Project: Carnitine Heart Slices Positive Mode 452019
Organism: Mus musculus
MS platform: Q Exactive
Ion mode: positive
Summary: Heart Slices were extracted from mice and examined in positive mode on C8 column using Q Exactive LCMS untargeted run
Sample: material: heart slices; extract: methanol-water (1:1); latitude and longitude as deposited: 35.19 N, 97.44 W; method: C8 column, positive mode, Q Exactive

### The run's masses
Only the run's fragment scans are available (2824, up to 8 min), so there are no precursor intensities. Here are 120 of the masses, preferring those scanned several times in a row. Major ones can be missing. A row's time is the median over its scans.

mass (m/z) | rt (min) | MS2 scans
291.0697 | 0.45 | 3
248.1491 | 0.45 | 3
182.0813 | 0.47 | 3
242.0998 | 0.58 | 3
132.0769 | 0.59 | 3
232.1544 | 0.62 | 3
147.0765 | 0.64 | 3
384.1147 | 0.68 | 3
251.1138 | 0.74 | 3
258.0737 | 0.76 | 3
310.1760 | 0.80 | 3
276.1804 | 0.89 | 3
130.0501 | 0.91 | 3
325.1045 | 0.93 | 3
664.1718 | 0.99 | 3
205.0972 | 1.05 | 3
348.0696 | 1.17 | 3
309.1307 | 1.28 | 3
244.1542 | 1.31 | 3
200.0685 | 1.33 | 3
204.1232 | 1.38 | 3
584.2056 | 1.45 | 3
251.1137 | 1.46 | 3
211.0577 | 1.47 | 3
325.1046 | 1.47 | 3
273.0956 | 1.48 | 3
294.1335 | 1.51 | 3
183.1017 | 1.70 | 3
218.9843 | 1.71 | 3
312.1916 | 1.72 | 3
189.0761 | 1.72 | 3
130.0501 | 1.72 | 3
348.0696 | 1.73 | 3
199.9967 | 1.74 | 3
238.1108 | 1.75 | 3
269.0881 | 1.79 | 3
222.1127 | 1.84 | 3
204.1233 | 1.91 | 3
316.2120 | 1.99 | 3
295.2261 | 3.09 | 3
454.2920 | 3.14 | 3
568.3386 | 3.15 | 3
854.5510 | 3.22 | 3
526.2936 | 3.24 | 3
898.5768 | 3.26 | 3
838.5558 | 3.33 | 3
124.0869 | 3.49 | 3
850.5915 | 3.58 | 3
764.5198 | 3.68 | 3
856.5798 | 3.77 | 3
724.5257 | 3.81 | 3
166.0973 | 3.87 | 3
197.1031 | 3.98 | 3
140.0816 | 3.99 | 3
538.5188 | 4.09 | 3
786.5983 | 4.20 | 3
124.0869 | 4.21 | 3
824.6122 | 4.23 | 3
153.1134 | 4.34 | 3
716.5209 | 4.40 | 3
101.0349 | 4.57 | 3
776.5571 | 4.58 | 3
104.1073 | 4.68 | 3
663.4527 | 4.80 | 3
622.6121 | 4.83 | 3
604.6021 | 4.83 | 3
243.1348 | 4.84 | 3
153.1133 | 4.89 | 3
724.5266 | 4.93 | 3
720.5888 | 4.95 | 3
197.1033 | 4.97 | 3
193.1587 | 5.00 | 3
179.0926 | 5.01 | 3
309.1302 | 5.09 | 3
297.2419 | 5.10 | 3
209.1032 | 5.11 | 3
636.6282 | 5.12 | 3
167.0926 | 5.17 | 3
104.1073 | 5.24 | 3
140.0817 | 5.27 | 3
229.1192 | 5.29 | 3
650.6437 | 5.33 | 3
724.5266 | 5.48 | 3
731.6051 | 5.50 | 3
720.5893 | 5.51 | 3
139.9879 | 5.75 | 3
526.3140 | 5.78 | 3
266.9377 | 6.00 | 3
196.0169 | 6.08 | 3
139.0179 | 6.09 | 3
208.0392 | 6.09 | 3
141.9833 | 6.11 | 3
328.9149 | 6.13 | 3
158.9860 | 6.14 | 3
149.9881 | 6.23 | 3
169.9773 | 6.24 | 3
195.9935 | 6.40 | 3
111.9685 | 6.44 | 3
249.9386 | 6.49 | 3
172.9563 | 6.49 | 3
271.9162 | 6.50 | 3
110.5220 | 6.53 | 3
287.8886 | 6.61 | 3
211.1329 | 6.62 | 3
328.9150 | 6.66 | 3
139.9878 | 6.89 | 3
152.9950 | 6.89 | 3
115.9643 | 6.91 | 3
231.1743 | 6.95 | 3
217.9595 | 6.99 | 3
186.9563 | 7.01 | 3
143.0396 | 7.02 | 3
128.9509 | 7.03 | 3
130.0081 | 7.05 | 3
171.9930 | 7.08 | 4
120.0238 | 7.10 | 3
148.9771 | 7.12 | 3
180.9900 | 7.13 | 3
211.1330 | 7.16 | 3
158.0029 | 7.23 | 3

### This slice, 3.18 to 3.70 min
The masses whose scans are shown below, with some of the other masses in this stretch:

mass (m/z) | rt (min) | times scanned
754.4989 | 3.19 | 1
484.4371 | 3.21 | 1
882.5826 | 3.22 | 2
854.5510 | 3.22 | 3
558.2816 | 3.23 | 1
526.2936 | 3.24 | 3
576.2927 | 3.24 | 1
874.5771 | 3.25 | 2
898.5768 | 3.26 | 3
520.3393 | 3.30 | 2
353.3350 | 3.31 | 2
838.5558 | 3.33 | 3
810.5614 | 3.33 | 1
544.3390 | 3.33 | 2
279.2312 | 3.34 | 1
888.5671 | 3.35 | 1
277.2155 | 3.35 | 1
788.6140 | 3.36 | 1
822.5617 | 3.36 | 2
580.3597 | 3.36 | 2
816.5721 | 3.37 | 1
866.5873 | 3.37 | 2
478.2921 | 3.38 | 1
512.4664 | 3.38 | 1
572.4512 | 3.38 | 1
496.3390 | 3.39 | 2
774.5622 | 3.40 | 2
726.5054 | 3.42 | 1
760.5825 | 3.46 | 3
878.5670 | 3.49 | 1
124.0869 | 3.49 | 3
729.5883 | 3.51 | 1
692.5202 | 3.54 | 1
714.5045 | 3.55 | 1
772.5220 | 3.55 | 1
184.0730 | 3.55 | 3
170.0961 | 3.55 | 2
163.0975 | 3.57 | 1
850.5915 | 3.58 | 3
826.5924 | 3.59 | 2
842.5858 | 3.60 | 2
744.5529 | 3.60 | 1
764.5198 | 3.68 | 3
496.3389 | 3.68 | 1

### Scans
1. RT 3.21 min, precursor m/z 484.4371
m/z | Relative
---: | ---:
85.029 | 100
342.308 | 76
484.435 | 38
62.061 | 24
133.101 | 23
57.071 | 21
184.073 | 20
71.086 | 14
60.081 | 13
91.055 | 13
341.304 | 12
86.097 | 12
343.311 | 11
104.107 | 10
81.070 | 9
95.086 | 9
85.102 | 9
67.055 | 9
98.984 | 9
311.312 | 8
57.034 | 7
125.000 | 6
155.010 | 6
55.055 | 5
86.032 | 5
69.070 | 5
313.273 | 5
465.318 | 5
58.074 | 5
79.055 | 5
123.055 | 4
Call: By mass alone: 133.101 C10H13+, 104.107 C5H14NO+, 95.086 C7H11+, 91.055 C7H7+, 86.097 C5H12N+, 85.102 C6H13+, 85.029 C4H5O2+, 81.070 C6H9+, 71.086 C5H11+, 67.055 C5H7+, 62.061 C2H8NO+, 60.081 C3H10N+, 57.071 C4H9+, 57.034 C3H5O+, 55.055 C4H7+. No confident formula. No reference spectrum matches.

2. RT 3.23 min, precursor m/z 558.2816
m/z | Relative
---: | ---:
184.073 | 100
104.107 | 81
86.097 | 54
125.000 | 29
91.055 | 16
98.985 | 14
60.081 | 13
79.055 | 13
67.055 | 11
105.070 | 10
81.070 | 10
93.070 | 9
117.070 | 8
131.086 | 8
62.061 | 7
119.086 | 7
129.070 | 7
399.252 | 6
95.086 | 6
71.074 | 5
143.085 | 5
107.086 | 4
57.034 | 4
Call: Candidate ion formulas, none certain: C27H45NO9P+, score 0.63. Top candidate: [M+H]+ of C27H44NO9P. Assuming C27H45NO9P+: peaks explained: 143.085 C11H11+, 131.086 C10H11+, 129.070 C10H9+, 125.000 C2H6O4P+, 119.086 C9H11+, 117.070 C9H9+, 107.086 C8H11+, 105.070 C8H9+, 104.107 C5H14NO+, 98.985 H4O4P+, 95.086 C7H11+, 93.070 C7H9+, 91.055 C7H7+, 86.097 C5H12N+, 81.070 C6H9+, 79.055 C6H7+, 67.055 C5H7+, 62.061 C2H8NO+, 60.081 C3H10N+, 57.034 C3H5O+. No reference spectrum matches.

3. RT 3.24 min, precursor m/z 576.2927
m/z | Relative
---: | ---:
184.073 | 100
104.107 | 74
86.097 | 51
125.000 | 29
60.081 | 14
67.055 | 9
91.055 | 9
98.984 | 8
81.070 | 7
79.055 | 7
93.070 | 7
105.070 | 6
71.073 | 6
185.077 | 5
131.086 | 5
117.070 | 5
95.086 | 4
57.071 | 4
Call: Candidate ion formulas, none certain: C27H47NO10P+, score 0.62; C32H43NNaO7+, score 0.17. Top candidate: [M+H]+ of C27H46NO10P. Assuming C27H47NO10P+: peaks explained: 131.086 C10H11+, 125.000 C2H6O4P+, 117.070 C9H9+, 105.070 C8H9+, 104.107 C5H14NO+, 98.984 H4O4P+, 95.086 C7H11+, 93.070 C7H9+, 91.055 C7H7+, 86.097 C5H12N+, 81.070 C6H9+, 79.055 C6H7+, 67.055 C5H7+, 60.081 C3H10N+, 57.071 C4H9+. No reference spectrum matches.

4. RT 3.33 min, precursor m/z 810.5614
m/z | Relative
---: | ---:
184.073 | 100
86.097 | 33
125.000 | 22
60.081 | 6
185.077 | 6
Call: Ion formula probably C45H81NO9P+.
Peak formulas, by exact mass:
- m/z 60.081 C3H10N+
- m/z 86.097 C5H12N+
- m/z 125.000 C2H6O4P+

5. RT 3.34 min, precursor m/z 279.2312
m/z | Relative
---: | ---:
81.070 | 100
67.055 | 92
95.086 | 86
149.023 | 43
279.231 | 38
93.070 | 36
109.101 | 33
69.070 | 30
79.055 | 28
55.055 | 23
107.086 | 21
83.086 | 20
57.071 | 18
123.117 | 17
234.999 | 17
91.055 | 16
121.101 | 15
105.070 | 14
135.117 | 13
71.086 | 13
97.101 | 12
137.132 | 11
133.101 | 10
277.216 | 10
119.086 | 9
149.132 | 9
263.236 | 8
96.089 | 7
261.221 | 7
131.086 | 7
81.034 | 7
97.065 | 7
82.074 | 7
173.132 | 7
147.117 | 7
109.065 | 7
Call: Tentatively the lipid FA 18:2;O (C18H32O3, [M+H-H2O]+).
Peak formulas, by exact mass:
- m/z 55.055 C4H7+
- m/z 57.071 C4H9+
- m/z 67.055 C5H7+
- m/z 69.070 C5H9+
- m/z 71.086 C5H11+
- m/z 79.055 C6H7+
- m/z 81.034 C5H5O+
- m/z 81.070 C6H9+
- m/z 83.086 C6H11+
- m/z 91.055 C7H7+
- m/z 93.070 C7H9+
- m/z 95.086 C7H11+
- m/z 97.065 C6H9O+
- m/z 97.101 C7H13+
- m/z 105.070 C8H9+
- m/z 107.086 C8H11+
- m/z 109.065 C7H9O+
- m/z 109.101 C8H13+
- m/z 119.086 C9H11+
- m/z 121.101 C9H13+
- m/z 123.117 C9H15+
- m/z 131.086 C10H11+
- m/z 133.101 C10H13+
- m/z 135.117 C10H15+
- m/z 137.132 C10H17+
- m/z 147.117 C11H15+
- m/z 149.132 C11H17+
- m/z 261.221 C18H29O+ loss of H2O
- m/z 279.231 precursor

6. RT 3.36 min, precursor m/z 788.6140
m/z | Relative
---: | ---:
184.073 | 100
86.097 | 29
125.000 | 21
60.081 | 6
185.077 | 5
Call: phosphatidylcholine; PC 36:1; C44H86NO8P; [M+H]+. Sum composition; the individual chains are not resolved.
Peak formulas, by exact mass:
- m/z 60.081 C3H10N+
- m/z 86.097 C5H12N+
- m/z 125.000 C2H6O4P+

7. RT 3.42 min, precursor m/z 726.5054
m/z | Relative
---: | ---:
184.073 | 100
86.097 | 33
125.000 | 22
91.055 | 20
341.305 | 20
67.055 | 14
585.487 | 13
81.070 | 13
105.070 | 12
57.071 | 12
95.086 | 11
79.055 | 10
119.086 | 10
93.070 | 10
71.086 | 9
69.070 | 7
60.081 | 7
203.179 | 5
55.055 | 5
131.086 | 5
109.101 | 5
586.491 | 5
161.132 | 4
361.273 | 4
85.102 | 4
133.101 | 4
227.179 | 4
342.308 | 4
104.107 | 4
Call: Ion formula probably C40H73NO8P+. Likely class: Glycerophospholipids.
Peak formulas, by exact mass:
- m/z 55.055 C4H7+
- m/z 57.071 C4H9+
- m/z 60.081 C3H10N+
- m/z 67.055 C5H7+
- m/z 69.070 C5H9+
- m/z 71.086 C5H11+
- m/z 79.055 C6H7+
- m/z 81.070 C6H9+
- m/z 85.102 C6H13+
- m/z 86.097 C5H12N+
- m/z 91.055 C7H7+
- m/z 93.070 C7H9+
- m/z 95.086 C7H11+
- m/z 104.107 C5H14NO+
- m/z 105.070 C8H9+
- m/z 109.101 C8H13+
- m/z 119.086 C9H11+
- m/z 125.000 C2H6O4P+
- m/z 131.086 C10H11+
- m/z 133.101 C10H13+
- m/z 161.132 C12H17+
- m/z 203.179 C15H23+
- m/z 227.179 C17H23+
- m/z 341.305 C21H41O3+
- m/z 585.487 C38H65O4+

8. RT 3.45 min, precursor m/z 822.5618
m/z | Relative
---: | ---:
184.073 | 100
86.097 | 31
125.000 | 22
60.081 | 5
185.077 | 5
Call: Likely formula C46H80NO9P ([M+H]+, ion C46H81NO9P+). Likely class: Glycerophospholipids.
Peak formulas, by exact mass:
- m/z 60.081 C3H10N+
- m/z 86.097 C5H12N+
- m/z 125.000 C2H6O4P+

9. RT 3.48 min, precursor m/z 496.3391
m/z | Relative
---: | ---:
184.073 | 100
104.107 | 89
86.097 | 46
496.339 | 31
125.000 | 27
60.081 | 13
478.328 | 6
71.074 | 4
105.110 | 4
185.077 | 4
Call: Level 3: LPC 16:0 | C24H50NO7P | [M+H]+.
Peak formulas, by exact mass:
- m/z 60.081 C3H10N+
- m/z 86.097 C5H12N+
- m/z 104.107 C5H14NO+
- m/z 125.000 C2H6O4P+
- m/z 496.339 precursor

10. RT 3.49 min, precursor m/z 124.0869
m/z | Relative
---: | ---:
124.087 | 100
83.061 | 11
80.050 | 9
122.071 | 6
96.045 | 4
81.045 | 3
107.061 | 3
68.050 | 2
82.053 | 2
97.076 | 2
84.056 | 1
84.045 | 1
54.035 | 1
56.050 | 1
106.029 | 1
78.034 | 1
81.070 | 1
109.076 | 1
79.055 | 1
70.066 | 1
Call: Ion formula C6H10N3+; adduct and structure open. Likely class: Diazines.
Peak formulas, by exact mass:
- m/z 54.035 C3H4N+ loss of C3H6N2
- m/z 56.050 C3H6N+ loss of C3H4N2
- m/z 68.050 C4H6N+ loss of C2H4N2
- m/z 70.066 C4H8N+ loss of C2H2N2
- m/z 78.034 C5H4N+ loss of CH6N2
- m/z 80.050 C5H6N+ loss of CH4N2
- m/z 81.045 C4H5N2+ loss of C2H5N
- m/z 83.061 C4H7N2+ loss of C2H3N
- m/z 84.056 C3H6N3+ loss of C3H4
- m/z 97.076 C5H9N2+ loss of HCN
- m/z 107.061 C6H7N2+ loss of NH3
- m/z 124.087 precursor

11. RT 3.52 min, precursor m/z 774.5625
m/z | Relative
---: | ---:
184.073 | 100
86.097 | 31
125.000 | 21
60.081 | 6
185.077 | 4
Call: Ion formula C42H81NO9P+; adduct and structure open.
Peak formulas, by exact mass:
- m/z 60.081 C3H10N+
- m/z 86.097 C5H12N+
- m/z 125.000 C2H6O4P+

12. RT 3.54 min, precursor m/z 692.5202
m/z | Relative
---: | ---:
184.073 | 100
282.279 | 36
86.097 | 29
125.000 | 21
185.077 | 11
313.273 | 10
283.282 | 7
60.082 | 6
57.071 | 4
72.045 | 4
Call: phosphatidylcholine; PC 29:0; C37H74NO8P; [M+H]+. Sum composition; the individual chains are not resolved.
Peak formulas, by exact mass:
- m/z 57.071 C4H9+
- m/z 60.082 C3H10N+
- m/z 72.045 C3H6NO+
- m/z 86.097 C5H12N+
- m/z 125.000 C2H6O4P+
- m/z 282.279 C18H36NO+
- m/z 313.273 C19H37O3+

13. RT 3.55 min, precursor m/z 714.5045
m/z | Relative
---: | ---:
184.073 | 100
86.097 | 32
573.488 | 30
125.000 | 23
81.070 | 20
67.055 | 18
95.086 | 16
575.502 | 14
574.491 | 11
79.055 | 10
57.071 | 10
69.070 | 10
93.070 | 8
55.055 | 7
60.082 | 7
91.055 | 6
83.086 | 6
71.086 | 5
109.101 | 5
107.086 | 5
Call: Comes out with scan 12, and the two masses fit one molecule, C37H74NO8P, as [M+H]+ there and [M+Na]+ here. Without that clue: Ion formula probably C39H73NO8P+.
Peak formulas, by exact mass:
- m/z 55.055 C4H7+
- m/z 57.071 C4H9+
- m/z 60.082 C3H10N+
- m/z 67.055 C5H7+
- m/z 69.070 C5H9+
- m/z 71.086 C5H11+
- m/z 79.055 C6H7+
- m/z 81.070 C6H9+
- m/z 83.086 C6H11+
- m/z 86.097 C5H12N+
- m/z 91.055 C7H7+
- m/z 93.070 C7H9+
- m/z 95.086 C7H11+
- m/z 107.086 C8H11+
- m/z 109.101 C8H13+
- m/z 125.000 C2H6O4P+
- m/z 573.488 C37H65O4+

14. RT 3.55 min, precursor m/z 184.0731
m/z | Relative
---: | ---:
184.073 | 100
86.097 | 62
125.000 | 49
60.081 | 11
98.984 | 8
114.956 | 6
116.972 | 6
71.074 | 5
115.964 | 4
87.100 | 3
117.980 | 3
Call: Ion formula C5H15NO4P+; adduct and structure open. May be an in-source fragment.
Peak formulas, by exact mass:
- m/z 60.081 C3H10N+
- m/z 86.097 C5H12N+ loss of H3PO4
- m/z 98.984 H4O4P+ loss of C5H11N
- m/z 125.000 C2H6O4P+ loss of C3H9N

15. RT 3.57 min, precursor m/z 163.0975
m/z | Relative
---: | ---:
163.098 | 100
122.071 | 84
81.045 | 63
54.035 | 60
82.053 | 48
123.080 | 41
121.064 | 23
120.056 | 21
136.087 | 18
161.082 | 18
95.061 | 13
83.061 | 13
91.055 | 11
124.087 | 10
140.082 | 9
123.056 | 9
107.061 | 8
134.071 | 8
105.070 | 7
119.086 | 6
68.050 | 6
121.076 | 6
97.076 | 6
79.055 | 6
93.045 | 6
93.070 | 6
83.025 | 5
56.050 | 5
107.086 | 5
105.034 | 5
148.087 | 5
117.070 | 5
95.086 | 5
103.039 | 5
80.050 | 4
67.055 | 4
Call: Ion formula C8H11N4+; adduct and structure open.
Peak formulas, by exact mass:
- m/z 54.035 C3H4N+
- m/z 56.050 C3H6N+
- m/z 67.055 C5H7+ loss of C3H4N4
- m/z 68.050 C4H6N+ loss of C4H5N3
- m/z 79.055 C6H7+ loss of C2H4N4
- m/z 80.050 C5H6N+ loss of C3H5N3
- m/z 81.045 C4H5N2+ loss of C4H6N2
- m/z 83.061 C4H7N2+ loss of C4H4N2
- m/z 93.045 C5H5N2+ loss of C3H6N2
- m/z 95.061 C5H7N2+ loss of C3H4N2
- m/z 97.076 C5H9N2+ loss of C3H2N2
- m/z 107.061 C6H7N2+ loss of C2H4N2
- m/z 120.056 C6H6N3+ loss of C2H5N
- m/z 121.064 C6H7N3+•
- m/z 121.076 C7H9N2+ loss of CH2N2
- m/z 122.071 C6H8N3+ loss of C2H3N
- m/z 123.080 C6H9N3+•
- m/z 124.087 C6H10N3+ loss of C2HN
- m/z 134.071 C7H8N3+ loss of CH3N
- m/z 136.087 C7H10N3+ loss of HCN
- m/z 163.098 precursor

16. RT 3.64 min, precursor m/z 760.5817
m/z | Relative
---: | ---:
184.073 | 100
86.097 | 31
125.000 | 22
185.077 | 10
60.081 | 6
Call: phosphatidylcholine; PC 34:1; C42H82NO8P; [M+H]+. Only the total of carbons and double bonds is known.
Peak formulas, by exact mass:
- m/z 60.081 C3H10N+
- m/z 86.097 C5H12N+
- m/z 125.000 C2H6O4P+

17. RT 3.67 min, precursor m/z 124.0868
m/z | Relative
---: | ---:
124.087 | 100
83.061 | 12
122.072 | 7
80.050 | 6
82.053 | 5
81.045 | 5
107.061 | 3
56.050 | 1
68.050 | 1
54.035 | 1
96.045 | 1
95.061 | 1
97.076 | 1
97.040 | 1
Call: Ion formula C6H10N3+; adduct and structure open. Likely class: Diazines.
Peak formulas, by exact mass:
- m/z 54.035 C3H4N+ loss of C3H6N2
- m/z 56.050 C3H6N+ loss of C3H4N2
- m/z 68.050 C4H6N+ loss of C2H4N2
- m/z 80.050 C5H6N+ loss of CH4N2
- m/z 81.045 C4H5N2+ loss of C2H5N
- m/z 83.061 C4H7N2+ loss of C2H3N
- m/z 95.061 C5H7N2+ loss of CH3N
- m/z 97.076 C5H9N2+ loss of HCN
- m/z 107.061 C6H7N2+ loss of NH3
- m/z 124.087 precursor

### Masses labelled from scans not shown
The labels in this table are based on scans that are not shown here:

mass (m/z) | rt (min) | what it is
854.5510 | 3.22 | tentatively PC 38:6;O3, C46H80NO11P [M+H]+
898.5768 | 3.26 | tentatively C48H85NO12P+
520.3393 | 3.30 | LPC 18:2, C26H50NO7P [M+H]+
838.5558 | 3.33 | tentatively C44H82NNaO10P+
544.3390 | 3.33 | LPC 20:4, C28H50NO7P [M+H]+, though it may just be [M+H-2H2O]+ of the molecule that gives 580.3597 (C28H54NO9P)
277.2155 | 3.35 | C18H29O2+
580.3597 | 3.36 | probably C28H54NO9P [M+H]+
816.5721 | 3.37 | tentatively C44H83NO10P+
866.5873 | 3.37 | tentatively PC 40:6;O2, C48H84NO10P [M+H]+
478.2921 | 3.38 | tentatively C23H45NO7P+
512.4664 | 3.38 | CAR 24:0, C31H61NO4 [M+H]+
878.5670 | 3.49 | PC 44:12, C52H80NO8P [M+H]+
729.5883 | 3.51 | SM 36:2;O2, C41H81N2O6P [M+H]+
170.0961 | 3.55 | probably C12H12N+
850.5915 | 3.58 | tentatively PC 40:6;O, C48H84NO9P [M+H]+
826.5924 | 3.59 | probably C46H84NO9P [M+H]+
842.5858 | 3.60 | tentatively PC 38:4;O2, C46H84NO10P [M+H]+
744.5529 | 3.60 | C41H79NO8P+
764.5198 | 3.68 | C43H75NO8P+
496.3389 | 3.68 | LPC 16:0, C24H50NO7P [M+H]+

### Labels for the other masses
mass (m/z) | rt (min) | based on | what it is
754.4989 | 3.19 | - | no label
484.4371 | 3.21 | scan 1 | no label
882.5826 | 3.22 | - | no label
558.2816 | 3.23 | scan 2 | no label
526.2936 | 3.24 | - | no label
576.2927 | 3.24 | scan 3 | no label
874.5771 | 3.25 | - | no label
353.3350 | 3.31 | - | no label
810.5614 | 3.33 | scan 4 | tentatively C45H81NO9P+
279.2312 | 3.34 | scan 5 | tentatively FA 18:2;O, C18H32O3 [M+H-H2O]+
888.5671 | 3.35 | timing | probably [M+Na]+ of the molecule that gives 866.5873 (tentatively PC 40:6;O2)
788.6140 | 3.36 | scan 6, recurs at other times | PC 36:1, C44H86NO8P [M+H]+ (perhaps background, or a peak's tail)
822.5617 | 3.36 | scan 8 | probably C46H80NO9P [M+H]+
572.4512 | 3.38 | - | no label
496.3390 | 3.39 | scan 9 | LPC 16:0, C24H50NO7P [M+H]+
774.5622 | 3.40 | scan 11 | C42H81NO9P+
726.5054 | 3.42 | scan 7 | tentatively C40H73NO8P+
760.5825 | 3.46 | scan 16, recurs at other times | PC 34:1, C42H82NO8P [M+H]+ (perhaps background, or a peak's tail)
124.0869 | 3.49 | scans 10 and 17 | C6H10N3+
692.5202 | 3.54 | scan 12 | PC 29:0, C37H74NO8P [M+H]+
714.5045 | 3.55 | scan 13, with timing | tentatively C39H73NO8P+, though it may just be [M+Na]+ of the molecule that gives 692.5202 (PC 29:0)
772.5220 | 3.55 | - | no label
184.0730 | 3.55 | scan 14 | C5H15NO4P+
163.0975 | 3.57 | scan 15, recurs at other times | C8H11N4+ (perhaps background, or a peak's tail)

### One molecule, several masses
- At 3.37 min, 2 masses probably come from one molecule, tentatively PC 40:6;O2 (C48H84NO10P): 866.5873 [M+H]+ and 888.5671 [M+Na]+.